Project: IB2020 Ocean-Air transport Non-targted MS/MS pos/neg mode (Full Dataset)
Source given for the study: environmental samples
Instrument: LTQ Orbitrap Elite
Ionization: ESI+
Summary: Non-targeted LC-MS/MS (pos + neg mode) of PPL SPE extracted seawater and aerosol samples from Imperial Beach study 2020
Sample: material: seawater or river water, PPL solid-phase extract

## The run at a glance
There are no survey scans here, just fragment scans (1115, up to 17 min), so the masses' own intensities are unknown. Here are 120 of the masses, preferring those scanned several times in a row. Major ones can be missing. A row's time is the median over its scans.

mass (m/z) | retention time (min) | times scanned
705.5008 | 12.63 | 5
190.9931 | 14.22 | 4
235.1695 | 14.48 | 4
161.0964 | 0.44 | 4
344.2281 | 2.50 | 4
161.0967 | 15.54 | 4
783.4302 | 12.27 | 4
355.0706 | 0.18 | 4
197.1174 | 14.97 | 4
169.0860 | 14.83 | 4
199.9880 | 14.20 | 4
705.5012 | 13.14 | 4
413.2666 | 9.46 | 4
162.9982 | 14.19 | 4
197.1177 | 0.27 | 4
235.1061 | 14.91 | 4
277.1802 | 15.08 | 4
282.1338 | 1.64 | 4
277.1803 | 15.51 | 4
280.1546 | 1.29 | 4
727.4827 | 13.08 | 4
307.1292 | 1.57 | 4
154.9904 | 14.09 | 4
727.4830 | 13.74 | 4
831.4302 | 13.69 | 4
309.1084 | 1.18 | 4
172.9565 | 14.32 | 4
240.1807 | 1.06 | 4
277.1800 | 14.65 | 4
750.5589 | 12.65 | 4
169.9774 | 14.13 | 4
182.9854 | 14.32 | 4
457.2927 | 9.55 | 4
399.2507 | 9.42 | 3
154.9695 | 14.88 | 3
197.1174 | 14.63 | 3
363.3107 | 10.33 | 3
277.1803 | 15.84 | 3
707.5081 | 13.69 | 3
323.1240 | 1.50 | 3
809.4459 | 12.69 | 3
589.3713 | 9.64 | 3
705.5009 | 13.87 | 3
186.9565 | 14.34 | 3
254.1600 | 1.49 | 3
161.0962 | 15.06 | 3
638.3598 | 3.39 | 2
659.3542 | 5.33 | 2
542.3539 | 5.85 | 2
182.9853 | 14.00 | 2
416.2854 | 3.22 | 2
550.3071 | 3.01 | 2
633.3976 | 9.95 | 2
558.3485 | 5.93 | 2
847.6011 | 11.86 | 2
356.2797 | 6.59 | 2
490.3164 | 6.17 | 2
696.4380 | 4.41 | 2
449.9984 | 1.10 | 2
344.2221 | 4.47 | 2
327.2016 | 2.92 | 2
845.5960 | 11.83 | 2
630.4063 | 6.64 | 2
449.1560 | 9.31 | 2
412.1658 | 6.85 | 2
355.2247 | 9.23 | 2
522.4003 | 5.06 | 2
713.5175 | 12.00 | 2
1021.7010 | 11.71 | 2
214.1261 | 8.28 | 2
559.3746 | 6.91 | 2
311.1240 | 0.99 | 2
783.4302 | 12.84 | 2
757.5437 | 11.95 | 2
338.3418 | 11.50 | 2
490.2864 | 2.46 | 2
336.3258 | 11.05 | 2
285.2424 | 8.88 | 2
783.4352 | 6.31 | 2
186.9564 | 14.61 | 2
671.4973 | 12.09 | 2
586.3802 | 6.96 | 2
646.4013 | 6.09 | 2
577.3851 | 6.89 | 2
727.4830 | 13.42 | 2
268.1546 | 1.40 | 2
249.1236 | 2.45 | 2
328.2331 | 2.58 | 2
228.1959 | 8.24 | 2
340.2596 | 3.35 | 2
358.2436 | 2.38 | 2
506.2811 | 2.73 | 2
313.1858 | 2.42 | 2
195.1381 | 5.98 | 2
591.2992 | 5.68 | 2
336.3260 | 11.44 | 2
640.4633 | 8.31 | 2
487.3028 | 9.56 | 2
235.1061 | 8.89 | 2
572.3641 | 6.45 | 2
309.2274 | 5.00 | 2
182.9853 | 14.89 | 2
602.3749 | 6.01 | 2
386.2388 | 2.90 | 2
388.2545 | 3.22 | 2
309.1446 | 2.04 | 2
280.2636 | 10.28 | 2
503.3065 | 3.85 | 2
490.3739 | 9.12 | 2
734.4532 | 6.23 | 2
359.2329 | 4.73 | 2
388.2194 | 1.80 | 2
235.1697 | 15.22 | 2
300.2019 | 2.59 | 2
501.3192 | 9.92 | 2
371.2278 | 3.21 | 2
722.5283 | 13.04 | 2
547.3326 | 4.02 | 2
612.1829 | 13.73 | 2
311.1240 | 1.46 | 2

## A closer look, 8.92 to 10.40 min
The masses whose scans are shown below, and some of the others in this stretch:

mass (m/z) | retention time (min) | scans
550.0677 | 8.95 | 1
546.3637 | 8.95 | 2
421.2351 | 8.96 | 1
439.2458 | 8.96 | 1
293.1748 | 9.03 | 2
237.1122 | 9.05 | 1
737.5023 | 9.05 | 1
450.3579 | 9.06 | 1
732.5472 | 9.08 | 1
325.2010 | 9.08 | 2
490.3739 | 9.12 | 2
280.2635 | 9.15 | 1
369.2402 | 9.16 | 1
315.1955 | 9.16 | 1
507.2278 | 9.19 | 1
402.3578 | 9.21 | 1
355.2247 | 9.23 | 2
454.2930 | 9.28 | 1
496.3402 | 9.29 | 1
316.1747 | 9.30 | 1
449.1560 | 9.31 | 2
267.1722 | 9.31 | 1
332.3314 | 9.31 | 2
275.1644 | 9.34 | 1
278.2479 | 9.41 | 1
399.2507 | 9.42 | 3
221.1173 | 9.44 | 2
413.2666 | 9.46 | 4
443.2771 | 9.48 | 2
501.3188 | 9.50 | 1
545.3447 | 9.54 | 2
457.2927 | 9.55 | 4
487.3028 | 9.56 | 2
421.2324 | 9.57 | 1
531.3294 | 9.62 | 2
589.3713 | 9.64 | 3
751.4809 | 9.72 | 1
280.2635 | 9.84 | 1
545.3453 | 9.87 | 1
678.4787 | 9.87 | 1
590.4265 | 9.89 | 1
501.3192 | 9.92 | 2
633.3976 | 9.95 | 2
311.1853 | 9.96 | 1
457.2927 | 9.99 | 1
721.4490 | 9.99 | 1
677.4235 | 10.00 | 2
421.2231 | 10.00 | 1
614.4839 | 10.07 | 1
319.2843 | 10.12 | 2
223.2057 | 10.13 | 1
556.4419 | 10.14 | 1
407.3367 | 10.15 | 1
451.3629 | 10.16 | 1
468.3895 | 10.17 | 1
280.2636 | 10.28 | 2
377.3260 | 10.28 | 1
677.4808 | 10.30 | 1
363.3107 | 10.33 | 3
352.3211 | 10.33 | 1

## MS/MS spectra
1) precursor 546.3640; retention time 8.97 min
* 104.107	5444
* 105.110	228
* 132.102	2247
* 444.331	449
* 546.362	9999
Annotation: Formula candidates: C28H52NO9+, score 0.82. Assuming C28H52NO9+: fragments: 444.331 C24H46NO6+, 132.102 C6H14NO2+, 104.107 C5H14NO+.

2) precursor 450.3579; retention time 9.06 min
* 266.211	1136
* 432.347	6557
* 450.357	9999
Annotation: The ion is C27H48NO4+.
Peak assignments: 266.211 C16H28NO2+; 432.347 C27H46NO3+ loss of H2O; 450.357 C27H48NO4+ (precursor)

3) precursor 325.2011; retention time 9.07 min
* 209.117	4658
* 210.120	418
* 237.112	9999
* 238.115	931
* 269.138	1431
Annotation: Ion C18H29O5+, likely [M+H]+ of C18H28O5; structure open.
Peak assignments: 209.117 C12H17O3+; 237.112 C13H17O4+ loss of C5H12O; 269.138 C14H21O5+ loss of C4H8

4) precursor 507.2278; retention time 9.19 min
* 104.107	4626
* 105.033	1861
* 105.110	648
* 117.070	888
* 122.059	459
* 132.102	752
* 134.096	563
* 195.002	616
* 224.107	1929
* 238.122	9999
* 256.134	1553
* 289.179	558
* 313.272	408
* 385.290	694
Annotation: [M+H]+ of C32H30N2O4. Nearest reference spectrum Asperphenamate, O=C(NC(COC(=O)C(Cc1ccccc1)NC(=O)c1ccccc1)Cc1ccccc1)c1ccccc1; the fit is partial, so an isomer is as likely.
Peak assignments: 105.033 C7H5O+; 117.070 C9H9+; 122.059 C7H8NO+; 134.096 C9H12N+; 224.107 C15H14NO+; 238.122 C16H16NO+

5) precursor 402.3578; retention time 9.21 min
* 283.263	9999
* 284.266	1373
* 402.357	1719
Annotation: The ion is C23H48NO4+.
Peak assignments: 283.263 C18H35O2+; 402.357 C23H48NO4+ (precursor)

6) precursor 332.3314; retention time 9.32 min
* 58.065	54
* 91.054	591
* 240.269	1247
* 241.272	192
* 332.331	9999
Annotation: [M]+ of C23H42N: Benzyl-dimethyl-tetradecylammonium, CCCCCCCCCCCCCC[N+](C)(C)Cc1ccccc1, or an isomer much like it. Class: Benzene and substituted derivatives.
Peak assignments: 58.065 C3H8N+; 91.054 C7H7+; 240.269 C16H34N+ loss of C7H8; 332.331 C23H42N+ (precursor)

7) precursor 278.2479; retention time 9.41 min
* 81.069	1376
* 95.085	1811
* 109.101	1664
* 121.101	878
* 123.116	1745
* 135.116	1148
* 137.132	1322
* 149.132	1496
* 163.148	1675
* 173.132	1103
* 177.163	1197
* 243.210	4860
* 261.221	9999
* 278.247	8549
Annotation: The ion is C18H32NO+.
Peak assignments: 81.069 C6H9+; 95.085 C7H11+; 109.101 C8H13+; 121.101 C9H13+; 123.116 C9H15+; 135.116 C10H15+; 137.132 C10H17+; 149.132 C11H17+; 163.148 C12H19+; 177.163 C13H21+; 243.210 C18H27+ loss of H2O + NH3; 261.221 C18H29O+ loss of NH3; 278.247 C18H32NO+ (precursor)

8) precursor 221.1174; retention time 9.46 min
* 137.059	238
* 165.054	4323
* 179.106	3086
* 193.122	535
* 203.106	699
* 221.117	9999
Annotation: The ion is C13H17O3+.
Peak assignments: 137.059 C8H9O2+ loss of C5H8O; 165.054 C9H9O3+ loss of C4H8; 179.106 C11H15O2+ loss of C2H2O; 193.122 C12H17O2+ loss of CO; 203.106 C13H15O2+ loss of H2O; 221.117 C13H17O3+ (precursor)

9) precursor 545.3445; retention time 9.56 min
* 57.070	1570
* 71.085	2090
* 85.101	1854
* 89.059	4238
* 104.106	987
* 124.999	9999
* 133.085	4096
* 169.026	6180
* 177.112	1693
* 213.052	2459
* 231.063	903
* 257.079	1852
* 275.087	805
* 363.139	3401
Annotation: Ion C25H54O10P+, likely [M+H]+ of C25H53O10P; structure open. Class: Organic phosphoric acids and derivatives.
Ranked candidates for C25H53O10P [M+H]+: CCCCCCCCCCCCCOCCOCCOCCOCCOCCOCCOP(=O)(O)O 0.18; CC(C)CCCCCCCCCCOCCOCCOCCOCCOCCOCCOP(=O)(O)O 0.08; none of these 0.74
Peak assignments: 57.070 C4H9+; 71.085 C5H11+; 85.101 C6H13+; 89.059 C4H9O2+; 124.999 C2H6O4P+; 133.085 C6H13O3+; 169.026 C4H10O5P+; 177.112 C8H17O4+; 213.052 C6H14O6P+; 231.063 C6H16O7P+

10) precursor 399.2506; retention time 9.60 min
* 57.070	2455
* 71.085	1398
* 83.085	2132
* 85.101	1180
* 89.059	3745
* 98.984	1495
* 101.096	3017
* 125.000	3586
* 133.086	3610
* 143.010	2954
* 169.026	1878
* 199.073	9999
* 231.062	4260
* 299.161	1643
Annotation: Ion C18H40O7P+, likely [M+H]+ of C18H39O7P; structure open. Class: Organic phosphoric acids and derivatives.
Ranked candidates for C18H39O7P [M+H]+: 2-[2-(2-dodecoxyethoxy)ethoxy]ethyl dihydrogen phosphate, CCCCCCCCCCCCOCCOCCOCCOP(=O)(O)O 0.39; none of these 0.61
Peak assignments: 57.070 C4H9+; 71.085 C5H11+; 83.085 C6H11+; 85.101 C6H13+; 89.059 C4H9O2+; 98.984 H4O4P+; 101.096 C6H13O+; 125.000 C2H6O4P+; 133.086 C6H13O3+; 143.010 C2H8O5P+; 169.026 C4H10O5P+; 199.073 C6H16O5P+; 231.062 C6H16O7P+; 299.161 C12H28O6P+

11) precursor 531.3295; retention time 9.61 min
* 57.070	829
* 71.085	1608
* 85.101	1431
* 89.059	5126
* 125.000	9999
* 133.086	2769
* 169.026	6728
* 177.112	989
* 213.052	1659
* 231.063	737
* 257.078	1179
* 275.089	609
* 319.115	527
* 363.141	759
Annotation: Ion C24H52O10P+, likely [M+H]+ of C24H51O10P; structure open. Class: Organic phosphoric acids and derivatives.
Ranked candidates for C24H51O10P [M+H]+: CCCCCCCCCCCCOCCOCCOCCOCCOCCOCCOP(=O)(O)O (in silico) 0.21; none of these 0.79
Peak assignments: 57.070 C4H9+; 71.085 C5H11+; 85.101 C6H13+; 89.059 C4H9O2+; 125.000 C2H6O4P+; 133.086 C6H13O3+; 169.026 C4H10O5P+; 177.112 C8H17O4+; 213.052 C6H14O6P+; 231.063 C6H16O7P+; 257.078 C8H18O7P+; 275.089 C8H20O8P+; 319.115 C10H24O9P+; 363.141 C12H28O10P+

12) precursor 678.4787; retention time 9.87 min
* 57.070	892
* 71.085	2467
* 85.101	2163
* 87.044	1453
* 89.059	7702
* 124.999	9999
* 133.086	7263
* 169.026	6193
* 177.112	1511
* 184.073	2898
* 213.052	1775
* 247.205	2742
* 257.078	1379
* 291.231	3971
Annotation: Tentative composition C35H68NO11+.
Peak assignments: 57.070 C4H9+; 71.085 C5H11+; 85.101 C6H13+; 87.044 C4H7O2+; 89.059 C4H9O2+; 133.086 C6H13O3+; 177.112 C8H17O4+; 247.205 C17H27O+; 291.231 C19H31O2+

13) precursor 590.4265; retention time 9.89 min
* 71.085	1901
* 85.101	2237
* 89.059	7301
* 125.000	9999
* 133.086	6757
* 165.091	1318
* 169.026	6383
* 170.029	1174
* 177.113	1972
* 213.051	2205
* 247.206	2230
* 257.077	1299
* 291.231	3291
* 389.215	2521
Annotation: The ion is C31H60NO9+. Class: Phenol ethers.
Peak assignments: 71.085 C5H11+; 85.101 C6H13+; 165.091 C10H13O2+; 247.206 C17H27O+; 291.231 C19H31O2+; 389.215 C19H33O8+

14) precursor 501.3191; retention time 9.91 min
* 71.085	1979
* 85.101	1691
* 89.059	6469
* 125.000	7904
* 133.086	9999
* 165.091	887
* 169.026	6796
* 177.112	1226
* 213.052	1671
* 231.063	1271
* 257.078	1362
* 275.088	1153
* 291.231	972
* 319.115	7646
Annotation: Tentatively CCCCCCCCCCCCCOCCOCCOCCOCCOCCOP(=O)(O)O or a related isomer (C23H49O9P, [M+H]+). Class: Organic phosphoric acids and derivatives.
Ranked candidates for C23H49O9P [M+H]+: CCCCCCCCCCCCCOCCOCCOCCOCCOCCOP(=O)(O)O 0.21; none of these 0.79
Peak assignments: 71.085 C5H11+; 85.101 C6H13+; 89.059 C4H9O2+; 125.000 C2H6O4P+; 133.086 C6H13O3+; 165.091 C10H13O2+; 169.026 C4H10O5P+; 177.112 C8H17O4+; 213.052 C6H14O6P+; 231.063 C6H16O7P+; 257.078 C8H18O7P+; 275.088 C8H20O8P+; 319.115 C10H24O9P+

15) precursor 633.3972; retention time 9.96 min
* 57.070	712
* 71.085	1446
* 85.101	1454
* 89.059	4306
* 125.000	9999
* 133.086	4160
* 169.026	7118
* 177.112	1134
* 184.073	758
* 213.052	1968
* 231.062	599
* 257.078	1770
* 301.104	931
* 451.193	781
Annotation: By mass alone: 133.086 C6H13O3+, 89.059 C4H9O2+, 85.101 C6H13+, 71.085 C5H11+, 57.070 C4H9+. Possible markers: 133.086 (polyethylene glycol unit), 89.059 (polyethylene glycol unit). Formula candidates: C34H58NaO9+, score 0.30.

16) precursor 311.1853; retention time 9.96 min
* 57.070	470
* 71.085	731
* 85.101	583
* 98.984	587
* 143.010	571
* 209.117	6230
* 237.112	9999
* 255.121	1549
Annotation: Ion C17H27O5+, likely [M+H]+ of C17H26O5; structure open.
Peak assignments: 57.070 C4H9+; 71.085 C5H11+; 85.101 C6H13+; 209.117 C12H17O3+; 237.112 C13H17O4+ loss of C4H10O

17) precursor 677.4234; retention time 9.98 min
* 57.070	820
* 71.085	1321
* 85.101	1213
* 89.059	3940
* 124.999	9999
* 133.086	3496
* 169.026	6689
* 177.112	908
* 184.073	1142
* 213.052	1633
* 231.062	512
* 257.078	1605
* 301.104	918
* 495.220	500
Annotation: Tentatively CCCCCCCCCCCCCOCCOCCOCCOCCOCCOCCOCCOCCOCCOP(=O)(O)O or a related isomer (C31H65O13P, [M+H]+).
Peak assignments: 57.070 C4H9+; 71.085 C5H11+; 85.101 C6H13+; 89.059 C4H9O2+; 124.999 C2H6O4P+; 133.086 C6H13O3+; 169.026 C4H10O5P+; 177.112 C8H17O4+; 213.052 C6H14O6P+; 231.062 C6H16O7P+; 257.078 C8H18O7P+; 301.104 C10H22O8P+; 495.220 C18H40O13P+

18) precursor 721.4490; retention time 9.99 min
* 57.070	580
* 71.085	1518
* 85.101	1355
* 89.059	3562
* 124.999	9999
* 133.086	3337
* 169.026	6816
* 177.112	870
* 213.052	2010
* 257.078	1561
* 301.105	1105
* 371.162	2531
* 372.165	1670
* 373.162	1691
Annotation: By mass alone: 133.086 C6H13O3+, 89.059 C4H9O2+, 85.101 C6H13+, 71.085 C5H11+, 57.070 C4H9+. Possible markers: 133.086 (polyethylene glycol unit), 89.059 (polyethylene glycol unit).

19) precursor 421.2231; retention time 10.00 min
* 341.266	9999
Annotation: Ion C18H38NaO7S+, likely [M+Na]+ of C18H38O7S; structure open. Class: Organic sulfuric acids and derivatives.
Ranked candidates for C18H38O7S [M+Na]+: 2-[2-(2-dodecoxyethoxy)ethoxy]ethyl hydrogen sulfate, CCCCCCCCCCCCOCCOCCOCCOS(=O)(=O)O 0.28; none of these 0.72
Peak assignments: 341.266 C18H38NaO4+ loss of SO3

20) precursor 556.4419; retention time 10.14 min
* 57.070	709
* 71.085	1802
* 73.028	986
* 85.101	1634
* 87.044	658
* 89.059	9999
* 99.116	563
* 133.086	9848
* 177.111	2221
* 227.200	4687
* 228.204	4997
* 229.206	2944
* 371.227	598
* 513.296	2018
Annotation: Tentatively Octaethylene glycol monododecyl ether, CCCCCCCCCCCCOCCOCCOCCOCCOCCOCCOCCOCCO or a related isomer (C28H58O9, [M+NH4]+).
Peak assignments: 57.070 C4H9+; 71.085 C5H11+; 73.028 C3H5O2+; 85.101 C6H13+; 87.044 C4H7O2+; 89.059 C4H9O2+; 99.116 C7H15+; 133.086 C6H13O3+; 177.111 C8H17O4+; 227.200 C14H27O2+; 371.227 C16H35O9+

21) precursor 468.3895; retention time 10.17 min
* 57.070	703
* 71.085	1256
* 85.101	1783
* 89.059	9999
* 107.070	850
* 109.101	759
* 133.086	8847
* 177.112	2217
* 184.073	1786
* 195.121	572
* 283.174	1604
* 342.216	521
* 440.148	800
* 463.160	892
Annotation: Tentatively Hexaethylene glycol monododecyl ether, CCCCCCCCCCCCOCCOCCOCCOCCOCCOCCO or a related isomer (C24H50O7, [M+NH4]+). Class: Organooxygen compounds.
Peak assignments: 57.070 C4H9+; 71.085 C5H11+; 85.101 C6H13+; 107.070 C4H11O3+; 109.101 C8H13+; 283.174 C12H27O7+

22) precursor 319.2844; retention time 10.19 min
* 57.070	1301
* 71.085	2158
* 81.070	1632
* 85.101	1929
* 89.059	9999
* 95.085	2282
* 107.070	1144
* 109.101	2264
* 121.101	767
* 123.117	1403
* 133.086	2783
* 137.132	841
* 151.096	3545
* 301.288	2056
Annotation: C18H38O4, [M+H]+: Triethylene Glycol Monododecyl Ether or an isomer (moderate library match). CCCCCCCCCCCCOCCOCCOCCO The spectrum does not place double bonds or branches.
Peak assignments: 57.070 C4H9+; 71.085 C5H11+; 85.101 C6H13+; 107.070 C4H11O3+; 151.096 C6H15O4+

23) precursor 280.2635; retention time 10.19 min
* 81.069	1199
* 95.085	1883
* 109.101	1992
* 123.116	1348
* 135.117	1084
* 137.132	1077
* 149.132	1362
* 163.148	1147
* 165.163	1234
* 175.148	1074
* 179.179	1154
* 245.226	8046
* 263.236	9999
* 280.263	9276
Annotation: Tentatively the lipid FA 18:2 amide (C18H33NO, [M+H]+).
Peak assignments: 81.069 C6H9+; 95.085 C7H11+; 109.101 C8H13+; 123.116 C9H15+; 135.117 C10H15+; 137.132 C10H17+; 149.132 C11H17+; 163.148 C12H19+; 165.163 C12H21+; 179.179 C13H23+; 245.226 C18H29+ loss of H2O + NH3; 263.236 C18H31O+ loss of NH3; 280.263 C18H34NO+ (precursor)

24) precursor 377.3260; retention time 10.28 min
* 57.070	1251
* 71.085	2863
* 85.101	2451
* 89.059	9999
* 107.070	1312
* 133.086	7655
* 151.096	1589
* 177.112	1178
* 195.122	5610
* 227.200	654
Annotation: Tentatively 2-[2-[2-(2-tridecoxyethoxy)ethoxy]ethoxy]ethanol, CCCCCCCCCCCCCOCCOCCOCCOCCO or a related isomer (C21H44O5, [M+H]+).
Peak assignments: 57.070 C4H9+; 71.085 C5H11+; 85.101 C6H13+; 107.070 C4H11O3+; 151.096 C6H15O4+; 195.122 C8H19O5+

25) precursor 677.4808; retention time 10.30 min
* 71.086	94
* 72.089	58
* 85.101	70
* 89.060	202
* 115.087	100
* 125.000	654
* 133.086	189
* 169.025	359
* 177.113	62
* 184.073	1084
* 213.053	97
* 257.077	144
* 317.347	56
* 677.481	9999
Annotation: By mass alone: 133.086 C6H13O3+, 115.087 C5H11N2O+, 89.060 C4H9O2+, 85.101 C6H13+, 71.086 C5H11+. Possible markers: 133.086 (polyethylene glycol unit), 89.060 (polyethylene glycol unit).

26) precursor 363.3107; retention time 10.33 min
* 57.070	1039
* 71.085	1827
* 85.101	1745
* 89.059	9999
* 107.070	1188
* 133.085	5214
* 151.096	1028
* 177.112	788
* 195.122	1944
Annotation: Level 2: 3,6,9,12-Tetraoxatetracosan-1-ol | C20H42O5 | [M+H]+ | CCCCCCCCCCCCOCCOCCOCCOCCO Branching and double-bond position are not determined by this spectrum.
Peak assignments: 57.070 C4H9+; 71.085 C5H11+; 85.101 C6H13+; 107.070 C4H11O3+; 151.096 C6H15O4+; 195.122 C8H19O5+

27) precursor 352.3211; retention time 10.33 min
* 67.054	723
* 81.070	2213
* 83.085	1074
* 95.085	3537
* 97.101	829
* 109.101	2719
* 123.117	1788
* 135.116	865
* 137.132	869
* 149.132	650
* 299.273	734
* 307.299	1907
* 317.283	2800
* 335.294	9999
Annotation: The ion is C22H42NO2+.
Peak assignments: 67.054 C5H7+; 81.070 C6H9+; 83.085 C6H11+; 95.085 C7H11+; 97.101 C7H13+; 109.101 C8H13+; 123.117 C9H15+; 135.116 C10H15+; 137.132 C10H17+; 149.132 C11H17+; 299.273 C22H35+ loss of 2 H2O + NH3; 307.299 C21H39O+ loss of CH3NO; 317.283 C22H37O+ loss of H2O + NH3; 335.294 C22H39O2+ loss of NH3

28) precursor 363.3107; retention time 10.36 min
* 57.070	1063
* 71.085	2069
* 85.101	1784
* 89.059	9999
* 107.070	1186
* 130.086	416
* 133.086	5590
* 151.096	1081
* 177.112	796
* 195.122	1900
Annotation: Level 2: 3,6,9,12-Tetraoxatetracosan-1-ol | C20H42O5 | [M+H]+ | CCCCCCCCCCCCOCCOCCOCCOCCO Chain isomers are possible.
Peak assignments: 57.070 C4H9+; 71.085 C5H11+; 85.101 C6H13+; 107.070 C4H11O3+; 151.096 C6H15O4+; 195.122 C8H19O5+

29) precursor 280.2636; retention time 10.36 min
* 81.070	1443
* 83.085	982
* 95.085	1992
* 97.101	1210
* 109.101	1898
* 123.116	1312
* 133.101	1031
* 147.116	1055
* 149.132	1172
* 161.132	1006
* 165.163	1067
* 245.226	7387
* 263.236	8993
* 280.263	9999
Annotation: The ion is C18H34NO+.
Peak assignments: 81.070 C6H9+; 83.085 C6H11+; 95.085 C7H11+; 97.101 C7H13+; 109.101 C8H13+; 123.116 C9H15+; 133.101 C10H13+; 147.116 C11H15+; 149.132 C11H17+; 165.163 C12H21+; 245.226 C18H29+ loss of H2O + NH3; 263.236 C18H31O+ loss of NH3; 280.263 C18H34NO+ (precursor)

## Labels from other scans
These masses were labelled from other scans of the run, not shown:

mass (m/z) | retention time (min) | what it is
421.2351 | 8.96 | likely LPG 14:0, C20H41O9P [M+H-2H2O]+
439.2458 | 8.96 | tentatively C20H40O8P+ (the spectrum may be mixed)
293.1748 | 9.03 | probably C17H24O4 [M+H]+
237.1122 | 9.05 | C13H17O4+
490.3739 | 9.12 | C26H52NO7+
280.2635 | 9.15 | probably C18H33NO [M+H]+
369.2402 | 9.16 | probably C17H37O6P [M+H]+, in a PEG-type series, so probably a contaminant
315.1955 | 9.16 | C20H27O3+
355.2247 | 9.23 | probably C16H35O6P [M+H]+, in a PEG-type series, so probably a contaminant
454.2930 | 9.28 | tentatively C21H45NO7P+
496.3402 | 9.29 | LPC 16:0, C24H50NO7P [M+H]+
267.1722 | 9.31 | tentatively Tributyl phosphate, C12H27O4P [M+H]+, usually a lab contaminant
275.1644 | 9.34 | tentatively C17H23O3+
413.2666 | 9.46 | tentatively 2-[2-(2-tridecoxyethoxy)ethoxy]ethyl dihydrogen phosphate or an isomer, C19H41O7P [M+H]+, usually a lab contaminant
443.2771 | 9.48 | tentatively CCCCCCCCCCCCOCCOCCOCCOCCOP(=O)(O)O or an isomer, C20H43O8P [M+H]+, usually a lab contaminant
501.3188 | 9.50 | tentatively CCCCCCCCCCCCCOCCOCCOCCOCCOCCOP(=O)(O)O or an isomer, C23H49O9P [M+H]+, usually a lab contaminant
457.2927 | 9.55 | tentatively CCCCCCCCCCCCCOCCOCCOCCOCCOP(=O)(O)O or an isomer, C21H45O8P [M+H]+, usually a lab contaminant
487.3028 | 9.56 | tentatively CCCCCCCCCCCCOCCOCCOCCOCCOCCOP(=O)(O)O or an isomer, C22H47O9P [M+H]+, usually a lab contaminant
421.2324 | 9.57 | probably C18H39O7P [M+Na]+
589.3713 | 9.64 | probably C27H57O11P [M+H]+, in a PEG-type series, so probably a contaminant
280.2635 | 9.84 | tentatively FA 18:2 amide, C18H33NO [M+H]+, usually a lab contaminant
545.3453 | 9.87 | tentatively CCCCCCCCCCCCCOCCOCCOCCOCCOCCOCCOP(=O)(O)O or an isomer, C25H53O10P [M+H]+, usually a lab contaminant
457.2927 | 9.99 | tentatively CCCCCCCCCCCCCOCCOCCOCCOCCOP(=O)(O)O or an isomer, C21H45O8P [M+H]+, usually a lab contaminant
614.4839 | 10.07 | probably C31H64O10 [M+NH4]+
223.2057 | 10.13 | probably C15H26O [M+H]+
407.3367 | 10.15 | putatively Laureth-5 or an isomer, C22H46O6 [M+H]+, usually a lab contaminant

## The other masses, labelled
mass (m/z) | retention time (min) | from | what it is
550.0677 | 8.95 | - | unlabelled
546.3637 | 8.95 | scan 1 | unlabelled
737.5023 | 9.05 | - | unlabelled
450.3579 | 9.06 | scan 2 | C27H48NO4+
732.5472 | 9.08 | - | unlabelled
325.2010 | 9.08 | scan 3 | probably C18H28O5 [M+H]+
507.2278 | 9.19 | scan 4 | tentatively Asperphenamate or an isomer, C32H30N2O4 [M+H]+
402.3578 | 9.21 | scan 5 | C23H48NO4+
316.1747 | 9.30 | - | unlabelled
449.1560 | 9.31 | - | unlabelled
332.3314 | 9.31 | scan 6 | Benzyl-dimethyl-tetradecylammonium or an isomer, C23H42N [M]+, usually a lab contaminant
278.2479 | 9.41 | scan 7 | C18H32NO+
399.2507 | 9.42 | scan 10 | probably C18H39O7P [M+H]+, in a PEG-type series, so probably a contaminant
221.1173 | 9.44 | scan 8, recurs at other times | C13H17O3+ (perhaps background, or a peak's tail)
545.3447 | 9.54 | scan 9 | probably C25H53O10P [M+H]+, in a PEG-type series, so probably a contaminant
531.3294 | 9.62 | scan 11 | probably C24H51O10P [M+H]+, in a PEG-type series, so probably a contaminant
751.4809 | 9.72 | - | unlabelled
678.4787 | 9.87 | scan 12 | tentatively C35H68NO11+
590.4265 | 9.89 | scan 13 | C31H60NO9+
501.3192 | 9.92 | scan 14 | tentatively CCCCCCCCCCCCCOCCOCCOCCOCCOCCOP(=O)(O)O or an isomer, C23H49O9P [M+H]+, usually a lab contaminant
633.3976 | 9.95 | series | likely a PEG-type polymer or detergent, in a series with steps of C2H4O
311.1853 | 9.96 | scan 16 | probably C17H26O5 [M+H]+
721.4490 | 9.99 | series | likely a PEG-type polymer or detergent, in a series with steps of C2H4O
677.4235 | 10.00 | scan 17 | tentatively CCCCCCCCCCCCCOCCOCCOCCOCCOCCOCCOCCOCCOCCOP(=O)(O)O or an isomer, C31H65O13P [M+H]+, usually a lab contaminant
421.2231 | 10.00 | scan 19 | probably C18H38O7S [M+Na]+
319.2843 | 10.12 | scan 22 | tentatively Triethylene Glycol Monododecyl Ether or an isomer, C18H38O4 [M+H]+, usually a lab contaminant
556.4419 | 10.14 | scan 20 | tentatively Octaethylene glycol monododecyl ether or an isomer, C28H58O9 [M+NH4]+, usually a lab contaminant
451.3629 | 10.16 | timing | probably [M+H]+ of the molecule that gives 468.3895 (tentatively Hexaethylene glycol monododecyl ether or an isomer), usually a lab contaminant
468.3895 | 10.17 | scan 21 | tentatively Hexaethylene glycol monododecyl ether or an isomer, C24H50O7 [M+NH4]+, usually a lab contaminant
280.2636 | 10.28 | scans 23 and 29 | tentatively FA 18:2 amide, C18H33NO [M+H]+
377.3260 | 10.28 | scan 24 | tentatively 2-[2-[2-(2-tridecoxyethoxy)ethoxy]ethoxy]ethanol or an isomer, C21H44O5 [M+H]+, usually a lab contaminant
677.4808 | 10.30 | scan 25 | unlabelled
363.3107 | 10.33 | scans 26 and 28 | putatively 3,6,9,12-Tetraoxatetracosan-1-ol or an isomer, C20H42O5 [M+H]+, usually a lab contaminant
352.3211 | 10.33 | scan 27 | C22H42NO2+

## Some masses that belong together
- At 10.17 min, 2 masses probably come from one molecule, tentatively Hexaethylene glycol monododecyl ether or an isomer (C24H50O7), usually a lab contaminant: 468.3895 [M+NH4]+ and 451.3629 [M+H]+.